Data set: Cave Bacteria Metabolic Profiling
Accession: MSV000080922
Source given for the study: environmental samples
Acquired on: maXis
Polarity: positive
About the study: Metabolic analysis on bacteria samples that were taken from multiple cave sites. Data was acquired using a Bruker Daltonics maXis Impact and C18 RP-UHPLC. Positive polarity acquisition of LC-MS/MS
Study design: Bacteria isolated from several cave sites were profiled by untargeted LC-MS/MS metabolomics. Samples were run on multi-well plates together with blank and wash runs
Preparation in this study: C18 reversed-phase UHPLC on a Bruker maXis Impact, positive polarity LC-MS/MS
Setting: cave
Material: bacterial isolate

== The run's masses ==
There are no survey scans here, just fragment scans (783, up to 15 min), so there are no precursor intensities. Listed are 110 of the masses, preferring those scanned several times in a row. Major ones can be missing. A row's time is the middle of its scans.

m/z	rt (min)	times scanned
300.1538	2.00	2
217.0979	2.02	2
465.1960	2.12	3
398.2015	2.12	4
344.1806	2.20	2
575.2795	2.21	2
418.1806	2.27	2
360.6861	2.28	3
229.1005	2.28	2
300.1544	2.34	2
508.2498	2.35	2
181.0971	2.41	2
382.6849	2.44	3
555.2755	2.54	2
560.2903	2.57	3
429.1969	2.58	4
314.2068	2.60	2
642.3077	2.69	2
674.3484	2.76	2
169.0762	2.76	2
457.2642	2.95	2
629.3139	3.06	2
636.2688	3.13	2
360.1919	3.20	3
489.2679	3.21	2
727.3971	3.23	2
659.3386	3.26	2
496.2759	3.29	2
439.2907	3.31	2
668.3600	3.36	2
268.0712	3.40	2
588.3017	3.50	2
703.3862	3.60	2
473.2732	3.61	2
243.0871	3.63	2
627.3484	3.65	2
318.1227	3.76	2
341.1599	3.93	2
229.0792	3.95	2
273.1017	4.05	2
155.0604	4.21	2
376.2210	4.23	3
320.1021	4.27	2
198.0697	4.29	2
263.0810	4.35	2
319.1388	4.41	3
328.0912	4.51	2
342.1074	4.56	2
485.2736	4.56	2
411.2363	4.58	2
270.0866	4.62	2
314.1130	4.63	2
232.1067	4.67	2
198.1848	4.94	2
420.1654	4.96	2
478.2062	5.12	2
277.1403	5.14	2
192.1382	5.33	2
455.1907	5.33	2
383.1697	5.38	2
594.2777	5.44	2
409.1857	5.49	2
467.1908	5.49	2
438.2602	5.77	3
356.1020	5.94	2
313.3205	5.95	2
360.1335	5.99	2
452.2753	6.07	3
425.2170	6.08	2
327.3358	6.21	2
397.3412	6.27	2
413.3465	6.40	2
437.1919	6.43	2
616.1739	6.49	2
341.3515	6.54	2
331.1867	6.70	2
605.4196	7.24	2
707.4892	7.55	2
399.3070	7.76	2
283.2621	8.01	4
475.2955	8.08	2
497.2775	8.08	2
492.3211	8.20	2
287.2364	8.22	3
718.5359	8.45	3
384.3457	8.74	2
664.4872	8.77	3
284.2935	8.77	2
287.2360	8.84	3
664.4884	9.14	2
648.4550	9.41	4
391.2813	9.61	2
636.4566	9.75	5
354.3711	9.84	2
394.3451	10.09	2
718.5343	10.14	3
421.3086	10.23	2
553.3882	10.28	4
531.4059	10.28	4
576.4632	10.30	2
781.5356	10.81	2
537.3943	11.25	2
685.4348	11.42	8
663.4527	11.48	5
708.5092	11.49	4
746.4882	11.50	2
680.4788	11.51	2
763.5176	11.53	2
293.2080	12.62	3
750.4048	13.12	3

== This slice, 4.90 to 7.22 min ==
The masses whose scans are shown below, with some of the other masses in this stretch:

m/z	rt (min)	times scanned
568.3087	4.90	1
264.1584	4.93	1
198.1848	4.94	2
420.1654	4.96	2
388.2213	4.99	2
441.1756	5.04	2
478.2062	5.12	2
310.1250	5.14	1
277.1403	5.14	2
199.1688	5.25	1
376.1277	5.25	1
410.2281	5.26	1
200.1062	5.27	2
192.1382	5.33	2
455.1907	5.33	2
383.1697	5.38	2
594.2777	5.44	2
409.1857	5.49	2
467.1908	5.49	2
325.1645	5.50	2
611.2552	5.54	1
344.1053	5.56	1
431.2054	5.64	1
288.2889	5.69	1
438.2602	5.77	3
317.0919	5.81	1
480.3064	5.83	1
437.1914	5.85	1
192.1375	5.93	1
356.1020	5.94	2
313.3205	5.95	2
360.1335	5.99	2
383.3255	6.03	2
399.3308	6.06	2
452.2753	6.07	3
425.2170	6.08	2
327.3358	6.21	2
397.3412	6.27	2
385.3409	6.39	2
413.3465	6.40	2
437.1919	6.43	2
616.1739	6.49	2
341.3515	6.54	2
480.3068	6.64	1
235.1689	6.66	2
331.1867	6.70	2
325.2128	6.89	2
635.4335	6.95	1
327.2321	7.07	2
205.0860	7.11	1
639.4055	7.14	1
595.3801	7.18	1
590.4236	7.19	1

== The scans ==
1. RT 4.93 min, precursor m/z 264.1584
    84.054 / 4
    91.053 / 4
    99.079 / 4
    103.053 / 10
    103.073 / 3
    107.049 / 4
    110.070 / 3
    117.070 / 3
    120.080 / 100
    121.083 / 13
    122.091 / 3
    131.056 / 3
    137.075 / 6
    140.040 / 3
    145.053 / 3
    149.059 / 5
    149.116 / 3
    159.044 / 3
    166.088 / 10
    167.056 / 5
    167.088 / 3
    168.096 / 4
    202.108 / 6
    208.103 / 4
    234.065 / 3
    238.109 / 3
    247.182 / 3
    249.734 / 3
C15H22NO3+; most likely C15H21NO3 as [M+H]+. No structure assigned.
Assigned peaks:
- 166.088 C9H12NO2+ (C6H10O lost)
- 149.059 C9H9O2+
- 120.080 C8H10N+
- 103.053 C8H7+

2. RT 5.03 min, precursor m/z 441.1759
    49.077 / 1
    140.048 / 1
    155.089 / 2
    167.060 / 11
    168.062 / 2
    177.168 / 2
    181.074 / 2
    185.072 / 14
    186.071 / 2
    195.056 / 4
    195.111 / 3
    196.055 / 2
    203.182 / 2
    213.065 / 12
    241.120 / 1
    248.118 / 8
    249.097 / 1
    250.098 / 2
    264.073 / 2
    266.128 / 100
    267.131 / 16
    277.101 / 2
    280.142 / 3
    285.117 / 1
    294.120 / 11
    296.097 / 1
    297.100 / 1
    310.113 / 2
C22H25N4O6+; most likely C22H24N4O6 as [M+H]+. No structure assigned. Likely class: Carboxylic acids and derivatives.
Assigned peaks:
- 266.128 C16H16N3O+
- 248.118 C16H14N3+
- 213.065 C12H9N2O2+
- 195.056 C12H7N2O+
- 185.072 C11H9N2O+
- 167.060 C11H7N2+
Possible structures for C22H24N4O6 [M+H]+ (probability):
- CC(C)C(NC(=O)c1cc2c(cn1)[nH]c1ccccc12)C(=O)NC(CCC(=O)O)C(=O)O (in silico): 22%
- none of these: 78%

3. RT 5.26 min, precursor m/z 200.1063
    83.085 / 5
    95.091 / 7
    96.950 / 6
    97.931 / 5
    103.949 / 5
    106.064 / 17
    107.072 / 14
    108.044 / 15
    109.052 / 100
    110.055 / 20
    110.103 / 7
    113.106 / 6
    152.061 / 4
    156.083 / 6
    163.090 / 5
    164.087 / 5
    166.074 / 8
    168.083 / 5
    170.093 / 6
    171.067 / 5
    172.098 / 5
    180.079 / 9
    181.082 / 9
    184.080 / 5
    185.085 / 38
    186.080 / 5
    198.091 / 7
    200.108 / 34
C13H14NO+; most likely C13H13NO as [M+H]+. No structure assigned.
Assigned peaks:
- 200.108 C13H14NO+ (precursor)
- 108.044 C6H6NO+ (C7H8 lost)
- 106.064 C7H8N+ (C6H6O lost)
Possible structures for C13H13NO [M+H]+ (probability):
- p-(p-Toluidino)phenol, Cc1ccc(Nc2ccc(O)cc2)cc1: 31%
- 3-(4-methylanilino)phenol, Cc1ccc(Nc2cccc(O)c2)cc1: 5%
- 4-(3-methylanilino)phenol, Cc1cccc(Nc2ccc(O)cc2)c1: 5%
- none of these: 59%

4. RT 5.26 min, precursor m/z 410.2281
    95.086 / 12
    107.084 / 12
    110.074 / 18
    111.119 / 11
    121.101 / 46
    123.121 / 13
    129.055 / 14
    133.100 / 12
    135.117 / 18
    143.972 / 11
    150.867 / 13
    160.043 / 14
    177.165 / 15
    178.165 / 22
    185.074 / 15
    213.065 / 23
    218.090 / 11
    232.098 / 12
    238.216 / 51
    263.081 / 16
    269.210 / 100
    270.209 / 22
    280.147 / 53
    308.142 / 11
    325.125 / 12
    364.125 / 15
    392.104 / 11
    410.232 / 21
Fragments are those of a lysophosphatidylethanolamine. Mass fits LPE 13:1, C18H36NO7P, as [M+H]+.
Assigned peaks:
- 410.232 C18H37NO7P+ (precursor)
- 308.142 C16H23NO3P+
- 270.209 C15H28NO3+
- 269.210 C16H29O3+
- 238.216 C15H28NO+
- 177.165 C13H21+
- 135.117 C10H15+
- 133.100 C10H13+
- 129.055 C6H9O3+
- 121.101 C9H13+
- 95.086 C7H11+

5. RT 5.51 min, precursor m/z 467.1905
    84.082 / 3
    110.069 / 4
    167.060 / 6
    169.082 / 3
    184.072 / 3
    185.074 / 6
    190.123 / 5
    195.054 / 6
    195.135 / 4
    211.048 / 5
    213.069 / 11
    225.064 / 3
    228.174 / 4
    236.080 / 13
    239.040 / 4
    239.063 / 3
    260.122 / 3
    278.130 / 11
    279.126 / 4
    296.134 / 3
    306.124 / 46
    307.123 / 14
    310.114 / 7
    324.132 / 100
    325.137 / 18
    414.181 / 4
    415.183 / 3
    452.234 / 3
C24H27N4O6+; most likely C24H26N4O6 as [M+H]+. No structure assigned.
Assigned peaks:
- 324.132 C18H18N3O3+
- 307.123 C22H15N2+
- 306.124 C18H16N3O2+
- 278.130 C17H16N3O+
- 213.069 C17H9+
- 190.123 C12H16NO+
- 167.060 C11H7N2+
Possible structures for C24H26N4O6 [M+H]+ (probability):
- CC(C)CC(NC(=O)c1nc(C(=O)O)cc2c1[nH]c1ccccc12)C(=O)N1CCCC1C(=O)O (in silico): 12%
- none of these: 88%

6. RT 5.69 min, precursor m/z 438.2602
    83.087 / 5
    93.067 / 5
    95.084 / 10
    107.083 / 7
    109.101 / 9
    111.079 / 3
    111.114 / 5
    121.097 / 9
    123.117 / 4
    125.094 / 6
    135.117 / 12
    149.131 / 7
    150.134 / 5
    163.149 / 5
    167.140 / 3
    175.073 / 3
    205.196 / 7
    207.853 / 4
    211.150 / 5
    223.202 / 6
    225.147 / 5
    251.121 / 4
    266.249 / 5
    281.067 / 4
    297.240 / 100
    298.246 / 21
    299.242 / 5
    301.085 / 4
LPE 15:1, C20H40NO7P, [M+H]+; lysophosphatidylethanolamine by its class-specific fragments.
Assigned peaks:
- 297.240 C18H33O3+
- 266.249 C17H32NO+
- 225.147 C13H21O3+
- 211.150 C16H19+
- 205.196 C15H25+
- 163.149 C12H19+
- 149.131 C11H17+
- 135.117 C10H15+
- 123.117 C9H15+
- 109.101 C8H13+
- 95.084 C7H11+
- 83.087 C6H11+

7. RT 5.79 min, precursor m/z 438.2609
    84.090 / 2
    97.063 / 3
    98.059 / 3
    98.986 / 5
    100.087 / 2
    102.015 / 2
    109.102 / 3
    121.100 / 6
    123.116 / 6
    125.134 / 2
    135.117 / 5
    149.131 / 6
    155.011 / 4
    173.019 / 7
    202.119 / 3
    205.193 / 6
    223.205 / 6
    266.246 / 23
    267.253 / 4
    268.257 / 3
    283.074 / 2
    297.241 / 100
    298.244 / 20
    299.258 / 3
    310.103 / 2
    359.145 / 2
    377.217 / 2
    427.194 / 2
Level 3: LPE 15:1 | C20H40NO7P | [M+H]+.
Assigned peaks:
- 297.241 C18H33O3+
- 266.246 C17H32NO+
- 223.205 C15H27O+
- 205.193 C15H25+
- 173.019 C3H10O6P+
- 149.131 C11H17+
- 135.117 C10H15+
- 123.116 C9H15+
- 121.100 C9H13+

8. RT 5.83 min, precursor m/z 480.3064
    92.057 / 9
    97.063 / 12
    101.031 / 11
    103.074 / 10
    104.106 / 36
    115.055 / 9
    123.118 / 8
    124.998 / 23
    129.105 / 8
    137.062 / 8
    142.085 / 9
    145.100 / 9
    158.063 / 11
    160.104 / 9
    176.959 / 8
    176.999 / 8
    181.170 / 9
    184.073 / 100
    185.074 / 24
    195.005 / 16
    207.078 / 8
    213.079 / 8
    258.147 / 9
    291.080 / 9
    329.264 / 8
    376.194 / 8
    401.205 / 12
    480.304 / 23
Level 3: LPC 15:1 | C23H46NO7P | [M+H]+.
Assigned peaks:
- 480.304 C23H47NO7P+ (precursor)
- 207.078 C8H16O4P+
- 195.005 C5H8O6P+
- 184.073 C5H15NO4P+
- 176.959 C4H2O6P+
- 145.100 C11H13+
- 142.085 C7H12NO2+
- 137.062 C8H9O2+
- 123.118 C9H15+
- 115.055 C9H7+
- 104.106 C5H14NO+
- 103.074 C5H11O2+
- 97.063 C6H9O+

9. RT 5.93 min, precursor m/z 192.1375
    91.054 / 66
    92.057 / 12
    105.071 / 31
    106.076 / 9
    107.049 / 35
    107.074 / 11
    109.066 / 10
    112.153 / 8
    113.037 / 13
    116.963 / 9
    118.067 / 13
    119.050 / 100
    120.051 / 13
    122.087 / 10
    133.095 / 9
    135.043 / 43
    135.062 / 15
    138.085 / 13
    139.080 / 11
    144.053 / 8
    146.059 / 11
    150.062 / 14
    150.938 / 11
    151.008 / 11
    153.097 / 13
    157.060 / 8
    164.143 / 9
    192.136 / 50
C12H18NO+; most likely C12H17NO as [M+H]+. No structure assigned.
Assigned peaks:
- 164.143 C11H18N+ (CO lost)
- 119.050 C8H7O+ (C4H11N lost)
- 118.067 C8H8N+ (C4H10O lost)
- 109.066 C7H9O+ (C5H9N lost)
- 107.049 C7H7O+ (C5H11N lost)
- 105.071 C8H9+ (C4H9NO lost)
- 91.054 C7H7+
Possible structures for C12H17NO [M+H]+ (probability):
- DEET, CCN(CC)C(=O)c1cccc(C)c1: 34%
- none of these: 66%

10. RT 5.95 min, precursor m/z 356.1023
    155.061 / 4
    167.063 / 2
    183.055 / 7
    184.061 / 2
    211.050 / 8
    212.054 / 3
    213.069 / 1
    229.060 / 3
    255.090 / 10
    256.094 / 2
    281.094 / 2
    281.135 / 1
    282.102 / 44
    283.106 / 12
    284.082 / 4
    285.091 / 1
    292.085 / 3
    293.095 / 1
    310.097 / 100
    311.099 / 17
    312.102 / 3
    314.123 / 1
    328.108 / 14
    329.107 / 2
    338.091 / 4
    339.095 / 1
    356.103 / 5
C21H14N3O3+; most likely C21H13N3O3 as [M+H]+. No structure assigned.
Assigned peaks:
- 356.103 C21H14N3O3+ (precursor)
- 338.091 C21H12N3O2+ (H2O lost)
- 328.108 C20H14N3O2+ (CO lost)
- 310.097 C20H12N3O+ (CH2O2 lost)
- 282.102 C19H12N3+ (C2H2O3 lost)
- 255.090 C18H11N2+
- 211.050 C12H7N2O2+
- 183.055 C11H7N2O+
Possible structures for C21H13N3O3 [M+H]+ (probability):
- Pityriacitrin B, O=C(O)c1cc2c([nH]c3ccccc32)c(C(=O)c2c[nH]c3ccccc23)n1: 43%
- O=C(O)c1cc2c([nH]c3ccccc32)c(=O)c(-c2c[nH]c3ccccc23)n1: 10%
- none of these: 47%

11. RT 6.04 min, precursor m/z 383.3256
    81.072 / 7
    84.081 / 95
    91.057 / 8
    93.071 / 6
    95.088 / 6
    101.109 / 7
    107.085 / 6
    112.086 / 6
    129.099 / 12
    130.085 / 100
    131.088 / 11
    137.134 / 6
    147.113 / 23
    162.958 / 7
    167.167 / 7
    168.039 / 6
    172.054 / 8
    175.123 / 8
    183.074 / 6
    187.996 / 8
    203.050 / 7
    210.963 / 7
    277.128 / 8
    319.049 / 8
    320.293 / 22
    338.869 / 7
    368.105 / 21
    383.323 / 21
C22H43N2O3+; most likely C22H42N2O3 as [M+H]+. No structure assigned.
Assigned peaks:
- 383.323 C22H43N2O3+ (precursor)
- 320.293 C21H38NO+ (CH5NO2 lost)
- 175.123 C11H15N2+
- 147.113 C6H15N2O2+
- 137.134 C10H17+
- 130.085 C6H12NO2+
- 107.085 C8H11+
- 93.071 C7H9+
- 84.081 C5H10N+

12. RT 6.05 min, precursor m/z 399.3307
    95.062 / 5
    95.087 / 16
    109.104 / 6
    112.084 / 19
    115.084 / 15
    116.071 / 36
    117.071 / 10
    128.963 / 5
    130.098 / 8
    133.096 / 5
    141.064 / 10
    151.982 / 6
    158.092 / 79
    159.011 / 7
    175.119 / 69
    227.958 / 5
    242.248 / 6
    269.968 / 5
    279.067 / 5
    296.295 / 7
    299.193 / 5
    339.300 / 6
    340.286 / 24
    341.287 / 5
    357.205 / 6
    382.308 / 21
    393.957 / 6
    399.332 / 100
C21H43N4O3+; most likely C21H42N4O3 as [M+H]+. No structure assigned. Likely class: Carboxylic acids and derivatives.
Assigned peaks:
- 399.332 C21H43N4O3+ (precursor)
- 382.308 C21H40N3O3+ (NH3 lost)
- 340.286 C20H38NO3+ (CH5N3 lost)
- 339.300 C20H39N2O2+ (CH4N2O lost)
- 296.295 C19H38NO+
- 242.248 C15H32NO+
- 175.119 C6H15N4O2+
- 158.092 C6H12N3O2+
- 141.064 C6H9N2O2+
- 133.096 C5H13N2O2+
- 130.098 C5H12N3O+
- 116.071 C5H10NO2+
- 95.087 C7H11+

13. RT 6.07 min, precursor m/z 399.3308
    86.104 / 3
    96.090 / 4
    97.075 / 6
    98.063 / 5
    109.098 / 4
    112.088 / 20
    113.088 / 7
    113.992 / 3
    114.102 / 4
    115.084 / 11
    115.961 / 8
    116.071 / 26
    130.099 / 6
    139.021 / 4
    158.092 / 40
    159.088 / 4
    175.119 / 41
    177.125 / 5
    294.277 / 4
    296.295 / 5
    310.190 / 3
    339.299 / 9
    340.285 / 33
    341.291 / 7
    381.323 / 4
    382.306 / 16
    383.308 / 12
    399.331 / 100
C21H43N4O3+; most likely C21H42N4O3 as [M+H]+. No structure assigned. Likely class: Carboxylic acids and derivatives.
Assigned peaks:
- 399.331 C21H43N4O3+ (precursor)
- 382.306 C21H40N3O3+ (NH3 lost)
- 381.323 C21H41N4O2+ (H2O lost)
- 340.285 C20H38NO3+ (CH5N3 lost)
- 339.299 C20H39N2O2+ (CH4N2O lost)
- 296.295 C19H38NO+
- 294.277 C19H36NO+
- 175.119 C6H15N4O2+
- 159.088 C5H11N4O2+
- 158.092 C6H12N3O2+
- 116.071 C5H10NO2+
- 114.102 C5H12N3+
- 97.075 C5H9N2+

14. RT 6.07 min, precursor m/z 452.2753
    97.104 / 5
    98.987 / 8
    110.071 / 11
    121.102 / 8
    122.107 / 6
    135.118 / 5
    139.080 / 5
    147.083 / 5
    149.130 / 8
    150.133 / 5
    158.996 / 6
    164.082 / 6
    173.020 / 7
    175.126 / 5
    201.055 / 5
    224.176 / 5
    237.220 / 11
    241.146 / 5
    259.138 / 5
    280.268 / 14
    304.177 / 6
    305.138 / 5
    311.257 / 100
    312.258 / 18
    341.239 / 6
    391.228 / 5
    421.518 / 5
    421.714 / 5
Level 3: LPE 16:1 | C21H42NO7P | [M+H]+.
Assigned peaks:
- 391.228 C19H36O6P+ (C2H7NO lost)
- 311.257 C19H35O3+
- 241.146 C13H21O4+
- 237.220 C16H29O+
- 201.055 C12H9O3+
- 173.020 C3H10O6P+
- 135.118 C10H15+
- 121.102 C9H13+

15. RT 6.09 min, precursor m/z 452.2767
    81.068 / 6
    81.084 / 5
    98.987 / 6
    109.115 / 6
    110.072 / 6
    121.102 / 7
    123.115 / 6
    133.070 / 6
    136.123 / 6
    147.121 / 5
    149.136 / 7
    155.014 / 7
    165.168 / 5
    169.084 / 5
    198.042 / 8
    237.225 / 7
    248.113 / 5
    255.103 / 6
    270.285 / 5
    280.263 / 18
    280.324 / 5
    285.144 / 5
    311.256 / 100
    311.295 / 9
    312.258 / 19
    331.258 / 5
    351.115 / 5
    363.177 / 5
lysophosphatidylethanolamine; LPE 16:1; C21H42NO7P; [M+H]+.
Assigned peaks:
- 311.295 C20H39O2+
- 311.256 C19H35O3+
- 285.144 C11H26O6P+
- 280.263 C18H34NO+
- 169.084 C9H13O3+
- 121.102 C9H13+
- 81.068 C6H9+

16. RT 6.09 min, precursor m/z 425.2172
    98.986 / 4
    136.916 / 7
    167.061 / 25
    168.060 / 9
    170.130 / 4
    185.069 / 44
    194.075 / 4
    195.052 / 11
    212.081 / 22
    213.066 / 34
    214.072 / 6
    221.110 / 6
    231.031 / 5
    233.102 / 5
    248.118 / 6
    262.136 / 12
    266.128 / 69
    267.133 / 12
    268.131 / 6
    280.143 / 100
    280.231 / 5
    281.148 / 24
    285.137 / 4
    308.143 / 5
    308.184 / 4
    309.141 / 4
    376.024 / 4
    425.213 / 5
C23H29N4O4+; most likely C23H28N4O4 as [M+H]+. No structure assigned. Likely class: Carboxylic acids and derivatives.
Assigned peaks:
- 309.141 C22H17N2+
- 308.184 C17H26NO4+
- 308.143 C18H18N3O2+
- 280.143 C17H18N3O+
- 266.128 C16H16N3O+
- 262.136 C17H16N3+
- 248.118 C16H14N3+
- 233.102 C11H13N4O2+
- 213.066 C12H9N2O2+
- 212.081 C12H10N3O+
- 195.052 C7H7N4O3+
- 170.130 C8H16N3O+
- 167.061 C11H7N2+
Possible structures for C23H28N4O4 [M+H]+ (probability):
- CC(C)CC(NC(=O)c1cc2c(cn1)[nH]c1ccccc12)C(=O)NC(C(=O)O)C(C)C: 22%
- CCC(C)C(NC(=O)c1cc2c(cn1)[nH]c1ccccc12)C(=O)NC(C(=O)O)C(C)C: 19%
- none of these: 59%

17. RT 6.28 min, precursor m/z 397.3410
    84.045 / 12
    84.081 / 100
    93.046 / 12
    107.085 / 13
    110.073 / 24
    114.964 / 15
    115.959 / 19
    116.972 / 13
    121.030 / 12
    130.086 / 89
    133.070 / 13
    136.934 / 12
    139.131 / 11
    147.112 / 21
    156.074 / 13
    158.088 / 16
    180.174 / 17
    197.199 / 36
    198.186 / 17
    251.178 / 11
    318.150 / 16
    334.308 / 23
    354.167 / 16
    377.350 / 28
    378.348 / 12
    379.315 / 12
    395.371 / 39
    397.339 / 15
C23H45N2O3+; most likely C23H44N2O3 as [M+H]+. No structure assigned. Much of the strong signal is not assigned to this ion.

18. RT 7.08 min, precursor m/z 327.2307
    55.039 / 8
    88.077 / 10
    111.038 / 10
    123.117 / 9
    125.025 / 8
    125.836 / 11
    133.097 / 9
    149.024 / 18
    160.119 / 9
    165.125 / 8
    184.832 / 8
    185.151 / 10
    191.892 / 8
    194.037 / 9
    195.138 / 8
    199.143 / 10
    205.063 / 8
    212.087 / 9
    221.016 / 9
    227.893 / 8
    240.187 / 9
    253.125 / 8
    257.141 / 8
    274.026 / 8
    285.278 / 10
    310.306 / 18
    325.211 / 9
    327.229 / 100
Tentative composition C22H31O2+. A better scan would help confirm this.

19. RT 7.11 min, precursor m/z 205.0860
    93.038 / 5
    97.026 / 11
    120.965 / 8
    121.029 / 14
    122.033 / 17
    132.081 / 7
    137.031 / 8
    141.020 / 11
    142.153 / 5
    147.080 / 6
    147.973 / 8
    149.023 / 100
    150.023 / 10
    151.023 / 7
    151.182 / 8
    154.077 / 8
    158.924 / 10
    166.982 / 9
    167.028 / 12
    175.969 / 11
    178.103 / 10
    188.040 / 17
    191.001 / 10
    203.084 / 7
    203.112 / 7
The ion is C12H13O3+.
Assigned peaks:
- 149.023 C8H5O3+ (C4H8 lost)
- 147.080 C10H11O+ (C2H2O2 lost)
- 121.029 C7H5O2+ (C5H8O lost)

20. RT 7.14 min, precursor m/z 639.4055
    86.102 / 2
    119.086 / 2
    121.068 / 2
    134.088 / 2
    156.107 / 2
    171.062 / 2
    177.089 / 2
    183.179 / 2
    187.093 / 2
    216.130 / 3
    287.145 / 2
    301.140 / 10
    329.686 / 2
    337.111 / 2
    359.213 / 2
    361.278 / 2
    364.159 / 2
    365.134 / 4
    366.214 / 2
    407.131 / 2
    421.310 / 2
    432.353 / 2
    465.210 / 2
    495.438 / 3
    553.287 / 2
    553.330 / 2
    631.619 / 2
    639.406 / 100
Tentative composition C33H60NaO10+. This ion alone may not settle the call.

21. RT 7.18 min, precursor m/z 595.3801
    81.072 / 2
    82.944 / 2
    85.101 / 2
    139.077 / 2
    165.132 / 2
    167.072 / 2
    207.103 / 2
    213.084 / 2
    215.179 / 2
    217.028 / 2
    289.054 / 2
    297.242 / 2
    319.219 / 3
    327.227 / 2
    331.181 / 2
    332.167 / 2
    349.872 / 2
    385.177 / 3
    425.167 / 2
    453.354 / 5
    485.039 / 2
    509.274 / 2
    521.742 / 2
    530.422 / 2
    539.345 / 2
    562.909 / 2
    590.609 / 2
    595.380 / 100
Tentative composition C31H56NaO9+. This ion alone may not settle the call.

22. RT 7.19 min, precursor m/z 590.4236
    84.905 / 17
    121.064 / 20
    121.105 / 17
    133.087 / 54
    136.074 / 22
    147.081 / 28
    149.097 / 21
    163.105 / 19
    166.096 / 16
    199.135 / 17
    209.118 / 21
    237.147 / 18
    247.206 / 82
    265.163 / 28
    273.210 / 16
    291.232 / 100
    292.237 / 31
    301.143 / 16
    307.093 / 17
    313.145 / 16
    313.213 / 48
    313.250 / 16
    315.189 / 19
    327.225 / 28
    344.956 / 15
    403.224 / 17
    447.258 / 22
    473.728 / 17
Tentative composition C31H60NO9+.
Assigned peaks:
- 447.258 C22H39O9+
- 313.250 C22H33O+
- 313.145 C19H21O4+
- 301.143 C18H21O4+
- 291.232 C19H31O2+
- 265.163 C12H25O6+
- 247.206 C17H27O+
- 237.147 C14H21O3+
- 209.118 C12H17O3+
- 199.135 C11H19O3+
- 149.097 C10H13O+
- 147.081 C10H11O+
- 121.064 C8H9O+

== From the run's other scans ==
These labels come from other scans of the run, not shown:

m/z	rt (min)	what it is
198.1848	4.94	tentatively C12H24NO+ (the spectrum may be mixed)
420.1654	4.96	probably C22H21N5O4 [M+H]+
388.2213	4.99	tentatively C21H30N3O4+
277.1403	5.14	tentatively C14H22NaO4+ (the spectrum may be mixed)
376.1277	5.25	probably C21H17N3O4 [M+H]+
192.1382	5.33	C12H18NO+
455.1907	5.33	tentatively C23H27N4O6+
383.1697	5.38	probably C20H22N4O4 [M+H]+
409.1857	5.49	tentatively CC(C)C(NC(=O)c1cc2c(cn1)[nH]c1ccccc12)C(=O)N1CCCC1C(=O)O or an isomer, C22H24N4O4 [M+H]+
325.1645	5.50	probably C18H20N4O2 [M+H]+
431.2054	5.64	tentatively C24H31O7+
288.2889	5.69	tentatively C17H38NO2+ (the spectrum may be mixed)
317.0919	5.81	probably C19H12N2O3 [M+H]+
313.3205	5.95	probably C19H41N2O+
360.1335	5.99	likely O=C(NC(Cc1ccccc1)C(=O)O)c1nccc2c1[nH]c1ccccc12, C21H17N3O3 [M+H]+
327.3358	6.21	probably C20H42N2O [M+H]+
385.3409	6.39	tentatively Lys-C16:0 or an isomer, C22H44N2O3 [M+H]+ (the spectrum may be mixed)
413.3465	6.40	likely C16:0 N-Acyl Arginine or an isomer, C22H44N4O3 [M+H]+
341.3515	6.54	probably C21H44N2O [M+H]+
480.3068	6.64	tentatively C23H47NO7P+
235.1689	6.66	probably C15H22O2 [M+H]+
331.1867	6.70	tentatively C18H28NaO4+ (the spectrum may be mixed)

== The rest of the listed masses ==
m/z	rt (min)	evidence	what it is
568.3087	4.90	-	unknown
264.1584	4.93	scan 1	probably C15H21NO3 [M+H]+
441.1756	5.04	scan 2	probably C22H24N4O6 [M+H]+
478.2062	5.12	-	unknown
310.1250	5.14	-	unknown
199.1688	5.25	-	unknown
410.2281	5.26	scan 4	LPE 13:1, C18H36NO7P [M+H]+
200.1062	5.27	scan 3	probably C13H13NO [M+H]+
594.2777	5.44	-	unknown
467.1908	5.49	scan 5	probably C24H26N4O6 [M+H]+
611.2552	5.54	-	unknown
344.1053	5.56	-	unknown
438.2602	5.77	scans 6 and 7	LPE 15:1, C20H40NO7P [M+H]+
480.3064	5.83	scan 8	LPC 15:1, C23H46NO7P [M+H]+
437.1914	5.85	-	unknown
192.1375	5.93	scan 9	probably C12H17NO [M+H]+
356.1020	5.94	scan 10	probably C21H13N3O3 [M+H]+
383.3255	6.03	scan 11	probably C22H42N2O3 [M+H]+
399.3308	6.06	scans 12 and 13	probably C21H42N4O3 [M+H]+
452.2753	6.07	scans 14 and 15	LPE 16:1, C21H42NO7P [M+H]+
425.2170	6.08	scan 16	probably C23H28N4O4 [M+H]+
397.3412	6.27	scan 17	probably C23H44N2O3 [M+H]+ (the spectrum may be mixed)
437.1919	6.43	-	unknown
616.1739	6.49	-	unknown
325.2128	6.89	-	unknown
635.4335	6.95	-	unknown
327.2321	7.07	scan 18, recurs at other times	tentatively C22H31O2+ (perhaps background, or a peak's tail)
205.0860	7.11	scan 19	C12H13O3+
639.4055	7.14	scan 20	tentatively C33H60NaO10+
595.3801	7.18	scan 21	tentatively C31H56NaO9+
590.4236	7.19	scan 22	tentatively C31H60NO9+